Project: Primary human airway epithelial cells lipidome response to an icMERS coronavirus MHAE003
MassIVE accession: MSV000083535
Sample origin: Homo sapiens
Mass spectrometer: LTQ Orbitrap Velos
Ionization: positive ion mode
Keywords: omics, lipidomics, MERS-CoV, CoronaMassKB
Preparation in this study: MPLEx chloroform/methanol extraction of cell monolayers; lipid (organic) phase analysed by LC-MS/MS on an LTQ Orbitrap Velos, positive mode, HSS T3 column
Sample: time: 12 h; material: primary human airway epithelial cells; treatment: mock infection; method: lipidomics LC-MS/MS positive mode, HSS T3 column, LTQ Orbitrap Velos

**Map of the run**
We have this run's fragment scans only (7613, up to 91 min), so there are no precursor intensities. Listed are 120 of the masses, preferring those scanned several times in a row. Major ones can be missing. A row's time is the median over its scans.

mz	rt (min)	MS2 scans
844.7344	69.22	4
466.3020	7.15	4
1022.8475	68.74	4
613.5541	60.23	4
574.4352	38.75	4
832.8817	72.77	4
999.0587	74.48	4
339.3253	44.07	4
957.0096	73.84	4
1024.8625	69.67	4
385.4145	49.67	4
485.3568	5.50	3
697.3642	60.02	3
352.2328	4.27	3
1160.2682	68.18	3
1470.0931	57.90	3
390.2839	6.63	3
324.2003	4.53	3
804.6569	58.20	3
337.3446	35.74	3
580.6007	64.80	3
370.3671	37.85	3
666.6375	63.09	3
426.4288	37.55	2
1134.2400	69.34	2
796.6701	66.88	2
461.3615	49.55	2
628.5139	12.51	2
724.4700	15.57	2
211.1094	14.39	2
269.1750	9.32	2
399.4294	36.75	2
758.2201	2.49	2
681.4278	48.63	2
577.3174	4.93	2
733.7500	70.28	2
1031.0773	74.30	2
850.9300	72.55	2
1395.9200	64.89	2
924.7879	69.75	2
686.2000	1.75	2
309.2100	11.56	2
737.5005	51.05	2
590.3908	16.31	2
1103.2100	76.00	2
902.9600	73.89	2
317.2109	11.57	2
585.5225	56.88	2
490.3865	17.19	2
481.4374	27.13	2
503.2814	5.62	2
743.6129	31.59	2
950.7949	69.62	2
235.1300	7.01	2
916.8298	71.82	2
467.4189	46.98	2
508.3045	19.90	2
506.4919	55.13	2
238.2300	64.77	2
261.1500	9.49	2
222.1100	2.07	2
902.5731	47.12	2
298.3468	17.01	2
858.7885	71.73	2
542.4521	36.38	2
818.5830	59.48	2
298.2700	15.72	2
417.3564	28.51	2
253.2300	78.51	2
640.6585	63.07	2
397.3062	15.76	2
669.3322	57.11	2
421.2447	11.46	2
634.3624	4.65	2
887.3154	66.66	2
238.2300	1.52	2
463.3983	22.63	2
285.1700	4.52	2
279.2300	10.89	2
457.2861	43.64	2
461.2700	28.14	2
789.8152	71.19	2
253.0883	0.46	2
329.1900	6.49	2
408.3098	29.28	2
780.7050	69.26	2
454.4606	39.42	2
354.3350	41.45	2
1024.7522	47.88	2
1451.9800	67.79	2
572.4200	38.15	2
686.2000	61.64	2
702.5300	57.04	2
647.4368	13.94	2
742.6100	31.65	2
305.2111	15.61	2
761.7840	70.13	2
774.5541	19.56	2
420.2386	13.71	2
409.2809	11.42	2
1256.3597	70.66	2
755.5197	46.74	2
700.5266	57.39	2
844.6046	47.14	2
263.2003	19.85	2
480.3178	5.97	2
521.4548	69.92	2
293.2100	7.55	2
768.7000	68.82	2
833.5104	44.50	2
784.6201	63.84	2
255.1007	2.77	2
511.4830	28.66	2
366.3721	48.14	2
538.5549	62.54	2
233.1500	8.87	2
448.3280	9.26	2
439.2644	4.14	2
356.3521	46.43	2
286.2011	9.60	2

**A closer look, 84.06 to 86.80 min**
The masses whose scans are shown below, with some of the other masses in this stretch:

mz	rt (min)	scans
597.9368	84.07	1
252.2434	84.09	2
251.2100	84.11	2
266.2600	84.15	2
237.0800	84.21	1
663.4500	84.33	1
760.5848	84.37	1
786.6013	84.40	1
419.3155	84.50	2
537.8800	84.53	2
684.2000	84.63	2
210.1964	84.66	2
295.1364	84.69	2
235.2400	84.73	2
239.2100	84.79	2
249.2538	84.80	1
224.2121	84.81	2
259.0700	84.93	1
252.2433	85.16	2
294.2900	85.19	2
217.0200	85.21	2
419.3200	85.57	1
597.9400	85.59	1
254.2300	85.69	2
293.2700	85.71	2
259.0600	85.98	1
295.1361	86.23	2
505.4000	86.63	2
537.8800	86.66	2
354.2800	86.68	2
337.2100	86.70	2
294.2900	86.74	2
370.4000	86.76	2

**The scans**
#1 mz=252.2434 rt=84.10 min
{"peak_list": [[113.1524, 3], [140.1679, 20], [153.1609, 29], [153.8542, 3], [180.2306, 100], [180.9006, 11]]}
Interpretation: The ion is C15H30N3+. This scan alone may not settle the call. Some main peaks are unassigned, so the spectrum may be mixed.

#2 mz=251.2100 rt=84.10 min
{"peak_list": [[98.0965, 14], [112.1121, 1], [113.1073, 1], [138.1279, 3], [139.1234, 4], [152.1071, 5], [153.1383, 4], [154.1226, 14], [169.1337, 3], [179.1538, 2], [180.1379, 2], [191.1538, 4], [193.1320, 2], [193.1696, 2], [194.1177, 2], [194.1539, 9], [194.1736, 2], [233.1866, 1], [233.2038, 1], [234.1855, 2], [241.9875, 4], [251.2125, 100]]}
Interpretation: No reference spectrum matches. Ranked ion formulas (unconfirmed): C15H27N2O+ 0.68. Top candidate: [M+H]+ of C15H26N2O. If C15H27N2O+: assigned product ions: 234.1855 C15H24NO+, 194.1539 C12H20NO+, 193.1696 C12H21N2+, 191.1538 C12H19N2+, 180.1379 C11H18NO+, 179.1538 C11H19N2+, 169.1337 C9H17N2O+, 154.1226 C9H16NO+, 153.1383 C9H17N2+, 152.1071 C9H14NO+, 139.1234 C8H15N2+, 138.1279 C9H16N+, 113.1073 C6H13N2+, 112.1121 C7H14N+, 98.0965 C6H12N+. Neutral losses: NH3 to 234.1855.

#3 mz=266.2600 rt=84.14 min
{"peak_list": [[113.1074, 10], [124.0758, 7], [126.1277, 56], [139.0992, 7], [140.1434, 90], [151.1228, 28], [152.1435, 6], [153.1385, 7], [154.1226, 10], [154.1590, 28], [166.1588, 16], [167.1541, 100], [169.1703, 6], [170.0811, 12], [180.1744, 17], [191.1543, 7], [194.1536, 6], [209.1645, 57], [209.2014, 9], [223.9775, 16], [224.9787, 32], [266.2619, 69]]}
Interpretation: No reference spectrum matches. No confident formula. By mass alone: 169.1703 C10H21N2+, 167.1541 C10H19N2+, 166.1588 C11H20N+, 154.1590 C10H20N+, 153.1385 C9H17N2+, 152.1435 C10H18N+, 151.1228 C9H15N2+, 140.1434 C9H18N+, 126.1277 C8H16N+, 113.1074 C6H13N2+.

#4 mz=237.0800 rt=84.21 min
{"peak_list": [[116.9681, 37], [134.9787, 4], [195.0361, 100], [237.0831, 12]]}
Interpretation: Reads as inorganic or metal-containing ion.

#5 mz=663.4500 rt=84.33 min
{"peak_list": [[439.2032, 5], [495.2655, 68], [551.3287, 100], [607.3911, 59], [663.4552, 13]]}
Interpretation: Likely Tris(2,4-di-tert-butylphenyl)phosphate, CC(C)(C)c1ccc(OP(=O)(Oc2ccc(C(C)(C)C)cc2C(C)(C)C)Oc2ccc(C(C)(C)C)cc2C(C)(C)C)c(C(C)(C)C)c1 (C42H63O4P, [M+H]+). Class: Organic phosphoric acids and derivatives.
Structure candidates for C42H63O4P [M+H]+, most likely first:
Tris(2,4-di-tert-butylphenyl)phosphate, CC(C)(C)c1ccc(OP(=O)(Oc2ccc(C(C)(C)C)cc2C(C)(C)C)Oc2ccc(C(C)(C)C)cc2C(C)(C)C)c(C(C)(C)C)c1 (0.80)
tris(3,5-ditert-butylphenyl) phosphate, CC(C)(C)c1cc(OP(=O)(Oc2cc(C(C)(C)C)cc(C(C)(C)C)c2)Oc2cc(C(C)(C)C)cc(C(C)(C)C)c2)cc(C(C)(C)C)c1 (0.04)
something else (0.16)
Annotated peaks:
439.2032 C26H32O4P+
495.2655 C30H40O4P+
551.3287 C34H48O4P+
607.3911 C38H56O4P+ (C4H8 lost)
663.4552 C42H64O4P+ precursor

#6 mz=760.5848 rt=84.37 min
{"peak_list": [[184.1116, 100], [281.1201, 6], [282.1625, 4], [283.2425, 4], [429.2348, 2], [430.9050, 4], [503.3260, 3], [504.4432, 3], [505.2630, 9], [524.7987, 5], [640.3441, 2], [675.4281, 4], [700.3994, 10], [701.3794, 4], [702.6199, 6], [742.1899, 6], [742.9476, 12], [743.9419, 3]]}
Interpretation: A weak lead: PC 34:1, C42H82NO8P, [M+H]+.
Annotated peaks:
184.1116 C13H14N+

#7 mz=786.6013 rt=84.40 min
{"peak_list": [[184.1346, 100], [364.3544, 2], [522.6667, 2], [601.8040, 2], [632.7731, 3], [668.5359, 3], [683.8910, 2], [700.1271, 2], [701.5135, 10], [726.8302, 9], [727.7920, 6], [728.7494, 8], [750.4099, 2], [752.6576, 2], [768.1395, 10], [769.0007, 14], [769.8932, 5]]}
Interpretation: Tentative composition C44H85NO8P+. This scan alone may not settle the call.
Annotated peaks:
184.1346 C10H18NO2+
701.5135 C39H74O8P+ (C5H11N lost)

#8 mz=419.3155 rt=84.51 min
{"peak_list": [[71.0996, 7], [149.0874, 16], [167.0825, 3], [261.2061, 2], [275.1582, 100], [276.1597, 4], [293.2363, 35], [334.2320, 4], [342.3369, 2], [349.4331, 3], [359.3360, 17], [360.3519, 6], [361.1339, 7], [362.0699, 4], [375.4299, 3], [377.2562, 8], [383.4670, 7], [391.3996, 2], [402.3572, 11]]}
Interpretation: Tentative composition C26H43O4+. Some main peaks are unassigned, so the spectrum may be mixed.

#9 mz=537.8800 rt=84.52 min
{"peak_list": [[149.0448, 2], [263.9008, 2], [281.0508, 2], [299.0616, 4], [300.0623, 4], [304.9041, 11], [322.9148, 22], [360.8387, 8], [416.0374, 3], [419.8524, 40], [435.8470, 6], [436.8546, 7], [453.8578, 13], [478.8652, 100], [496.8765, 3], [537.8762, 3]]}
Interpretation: Reads as inorganic or metal-containing ion.

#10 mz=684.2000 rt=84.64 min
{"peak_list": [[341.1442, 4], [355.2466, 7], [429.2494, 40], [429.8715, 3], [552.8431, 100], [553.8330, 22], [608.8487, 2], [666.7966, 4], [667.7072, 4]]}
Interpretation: Reads as siloxane background ion. This scan alone may not settle the call.

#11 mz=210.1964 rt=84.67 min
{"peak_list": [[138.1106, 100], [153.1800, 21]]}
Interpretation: The ion is C12H24N3+. This scan alone may not settle the call. Some main peaks are unassigned, so the spectrum may be mixed.

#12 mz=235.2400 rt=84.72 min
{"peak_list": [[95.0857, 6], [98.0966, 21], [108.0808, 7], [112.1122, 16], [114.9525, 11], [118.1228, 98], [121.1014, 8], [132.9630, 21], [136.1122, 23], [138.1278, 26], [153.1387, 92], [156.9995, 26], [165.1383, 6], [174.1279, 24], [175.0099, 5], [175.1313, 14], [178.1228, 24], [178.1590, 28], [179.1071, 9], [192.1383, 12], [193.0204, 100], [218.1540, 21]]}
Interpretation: The ion at 118.1228 would be the monomer if this is a proton-bound dimer. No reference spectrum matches. No confident formula. By mass alone: 118.1228 C6H16NO+.

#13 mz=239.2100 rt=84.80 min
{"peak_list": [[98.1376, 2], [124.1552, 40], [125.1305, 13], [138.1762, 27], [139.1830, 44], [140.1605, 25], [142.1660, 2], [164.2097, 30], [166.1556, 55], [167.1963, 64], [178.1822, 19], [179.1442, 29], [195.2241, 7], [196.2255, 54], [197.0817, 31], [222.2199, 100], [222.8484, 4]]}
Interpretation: The ion is C14H27N2O+. This scan alone may not settle the call. Some main peaks are unassigned, so the spectrum may be mixed.

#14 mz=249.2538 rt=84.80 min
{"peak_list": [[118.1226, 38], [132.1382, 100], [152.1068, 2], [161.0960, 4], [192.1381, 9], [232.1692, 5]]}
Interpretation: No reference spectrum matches. No confident formula. By mass alone: 132.1382 C7H18NO+, 118.1226 C6H16NO+.

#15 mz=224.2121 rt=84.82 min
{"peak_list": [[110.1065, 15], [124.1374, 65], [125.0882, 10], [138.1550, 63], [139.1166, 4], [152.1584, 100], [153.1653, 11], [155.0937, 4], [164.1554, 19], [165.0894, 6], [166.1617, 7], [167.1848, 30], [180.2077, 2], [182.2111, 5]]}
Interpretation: The ion is C13H26N3+. This scan alone may not settle the call. Some main peaks are unassigned, so the spectrum may be mixed.

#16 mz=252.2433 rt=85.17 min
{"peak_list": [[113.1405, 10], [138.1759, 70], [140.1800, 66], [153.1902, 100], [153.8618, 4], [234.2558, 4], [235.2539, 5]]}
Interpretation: The ion is C15H30N3+. This scan alone may not settle the call. Some main peaks are unassigned, so the spectrum may be mixed.

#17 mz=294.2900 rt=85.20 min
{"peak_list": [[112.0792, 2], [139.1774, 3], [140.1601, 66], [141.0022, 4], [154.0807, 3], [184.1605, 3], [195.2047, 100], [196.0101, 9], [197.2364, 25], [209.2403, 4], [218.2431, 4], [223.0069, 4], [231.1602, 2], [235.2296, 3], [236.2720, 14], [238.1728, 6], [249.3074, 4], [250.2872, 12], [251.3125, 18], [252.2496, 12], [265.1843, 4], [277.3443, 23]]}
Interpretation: The ion is C18H36N3+. This scan alone may not settle the call. Some main peaks are unassigned, so the spectrum may be mixed.

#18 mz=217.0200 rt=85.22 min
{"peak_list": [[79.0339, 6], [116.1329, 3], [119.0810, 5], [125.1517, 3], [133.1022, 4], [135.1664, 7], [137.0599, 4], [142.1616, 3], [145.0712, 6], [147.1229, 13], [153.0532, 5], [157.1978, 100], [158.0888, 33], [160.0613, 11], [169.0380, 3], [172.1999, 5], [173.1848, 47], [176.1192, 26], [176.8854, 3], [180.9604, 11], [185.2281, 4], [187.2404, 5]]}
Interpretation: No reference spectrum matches. No confident formula.

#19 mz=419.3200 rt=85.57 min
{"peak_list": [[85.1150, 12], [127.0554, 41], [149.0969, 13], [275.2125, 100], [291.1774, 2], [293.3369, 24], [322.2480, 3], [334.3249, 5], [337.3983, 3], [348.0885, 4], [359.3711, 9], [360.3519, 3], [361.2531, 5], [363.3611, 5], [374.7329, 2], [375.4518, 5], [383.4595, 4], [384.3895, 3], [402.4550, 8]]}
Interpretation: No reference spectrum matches. No confident formula. By mass alone: 149.0969 C10H13O+, 127.0554 C10H7+.

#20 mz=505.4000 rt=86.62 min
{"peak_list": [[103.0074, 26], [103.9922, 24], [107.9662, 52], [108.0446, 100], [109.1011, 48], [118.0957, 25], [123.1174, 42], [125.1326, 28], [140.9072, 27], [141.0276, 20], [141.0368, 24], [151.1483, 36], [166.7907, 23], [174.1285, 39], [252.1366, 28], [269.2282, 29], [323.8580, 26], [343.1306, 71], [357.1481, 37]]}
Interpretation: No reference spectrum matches. No confident formula. By mass alone: 174.1285 C12H16N+, 151.1483 C11H19+, 125.1326 C9H17+, 123.1174 C9H15+, 109.1011 C8H13+.

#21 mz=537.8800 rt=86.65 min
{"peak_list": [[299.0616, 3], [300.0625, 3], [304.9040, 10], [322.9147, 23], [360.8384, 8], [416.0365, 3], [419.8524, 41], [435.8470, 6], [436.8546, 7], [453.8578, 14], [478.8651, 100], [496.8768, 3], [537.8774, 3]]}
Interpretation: Reads as inorganic or metal-containing ion.

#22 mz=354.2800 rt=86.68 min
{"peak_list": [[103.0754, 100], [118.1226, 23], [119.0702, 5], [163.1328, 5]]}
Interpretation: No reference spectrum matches. No confident formula. By mass alone: 163.1328 C8H19O3+, 119.0702 C5H11O3+, 118.1226 C6H16NO+.

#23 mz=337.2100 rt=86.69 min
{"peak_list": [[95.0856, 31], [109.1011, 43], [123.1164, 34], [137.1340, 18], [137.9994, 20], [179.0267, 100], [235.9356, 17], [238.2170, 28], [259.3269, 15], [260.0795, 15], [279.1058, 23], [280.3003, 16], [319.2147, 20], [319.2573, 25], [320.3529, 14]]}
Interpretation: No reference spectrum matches. No confident formula. By mass alone: 123.1164 C9H15+, 109.1011 C8H13+, 95.0856 C7H11+.

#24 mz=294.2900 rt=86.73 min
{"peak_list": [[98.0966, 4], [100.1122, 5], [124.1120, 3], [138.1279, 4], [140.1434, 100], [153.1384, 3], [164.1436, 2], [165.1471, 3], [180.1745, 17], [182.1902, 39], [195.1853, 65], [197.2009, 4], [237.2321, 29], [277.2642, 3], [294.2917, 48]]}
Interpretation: Ion C18H36N3+, likely [M+H]+ of C18H35N3; structure open.
Annotated peaks:
100.1122 C6H14N+
138.1279 C9H16N+
140.1434 C9H18N+
180.1745 C12H22N+
182.1902 C12H24N+
195.1853 C12H23N2+ (C6H13N lost)
237.2321 C15H29N2+ (C3H7N lost)
294.2917 C18H36N3+ precursor

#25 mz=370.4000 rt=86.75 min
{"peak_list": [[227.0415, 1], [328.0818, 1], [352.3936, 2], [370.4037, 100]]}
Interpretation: Tentative composition C24H52NO+.
Annotated peaks:
352.3936 C24H50N+ (H2O lost)
370.4037 C24H52NO+ precursor

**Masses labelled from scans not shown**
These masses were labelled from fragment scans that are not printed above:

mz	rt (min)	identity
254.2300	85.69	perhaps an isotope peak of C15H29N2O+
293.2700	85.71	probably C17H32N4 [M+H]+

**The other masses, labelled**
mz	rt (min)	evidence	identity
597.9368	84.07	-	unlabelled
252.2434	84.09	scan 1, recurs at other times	probably C15H30N3+ (the spectrum may be mixed) (perhaps background, or a peak's tail)
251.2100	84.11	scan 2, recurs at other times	unlabelled (perhaps background, or a peak's tail)
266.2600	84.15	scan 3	unlabelled
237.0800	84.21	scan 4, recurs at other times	probably an inorganic or metal-containing ion (perhaps background, or a peak's tail)
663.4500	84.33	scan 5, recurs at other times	likely Tris(2,4-di-tert-butylphenyl)phosphate, C42H63O4P [M+H]+, usually a lab contaminant (perhaps background, or a peak's tail)
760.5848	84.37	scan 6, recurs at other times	tentatively PC 34:1, C42H82NO8P [M+H]+ (perhaps background, or a peak's tail)
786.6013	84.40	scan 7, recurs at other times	tentatively C44H85NO8P+ (perhaps background, or a peak's tail)
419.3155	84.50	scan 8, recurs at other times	tentatively C26H43O4+ (the spectrum may be mixed) (perhaps background, or a peak's tail)
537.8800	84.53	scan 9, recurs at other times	probably an inorganic or metal-containing ion (perhaps background, or a peak's tail)
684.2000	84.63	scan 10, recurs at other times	probably a siloxane background ion (perhaps background, or a peak's tail)
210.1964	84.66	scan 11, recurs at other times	probably C12H24N3+ (the spectrum may be mixed) (perhaps background, or a peak's tail)
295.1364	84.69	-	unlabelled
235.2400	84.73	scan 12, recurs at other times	unlabelled (perhaps background, or a peak's tail)
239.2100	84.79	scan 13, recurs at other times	probably C14H27N2O+ (the spectrum may be mixed) (perhaps background, or a peak's tail)
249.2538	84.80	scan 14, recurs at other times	unlabelled (perhaps background, or a peak's tail)
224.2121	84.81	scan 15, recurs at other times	probably C13H26N3+ (the spectrum may be mixed) (perhaps background, or a peak's tail)
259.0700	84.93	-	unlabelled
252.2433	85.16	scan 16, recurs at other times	probably C15H30N3+ (the spectrum may be mixed) (perhaps background, or a peak's tail)
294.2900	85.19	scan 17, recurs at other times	probably C18H36N3+ (the spectrum may be mixed) (perhaps background, or a peak's tail)
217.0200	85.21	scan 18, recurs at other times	unlabelled (perhaps background, or a peak's tail)
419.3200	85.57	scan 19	unlabelled
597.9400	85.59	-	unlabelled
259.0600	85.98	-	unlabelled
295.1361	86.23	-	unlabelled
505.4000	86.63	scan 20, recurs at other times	unlabelled (perhaps background, or a peak's tail)
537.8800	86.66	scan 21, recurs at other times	probably an inorganic or metal-containing ion (perhaps background, or a peak's tail)
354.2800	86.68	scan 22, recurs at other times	unlabelled (perhaps background, or a peak's tail)
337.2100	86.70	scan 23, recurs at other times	unlabelled (perhaps background, or a peak's tail)
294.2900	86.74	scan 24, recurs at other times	probably C18H35N3 [M+H]+ (perhaps background, or a peak's tail)
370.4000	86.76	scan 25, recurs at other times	tentatively C24H52NO+ (perhaps background, or a peak's tail)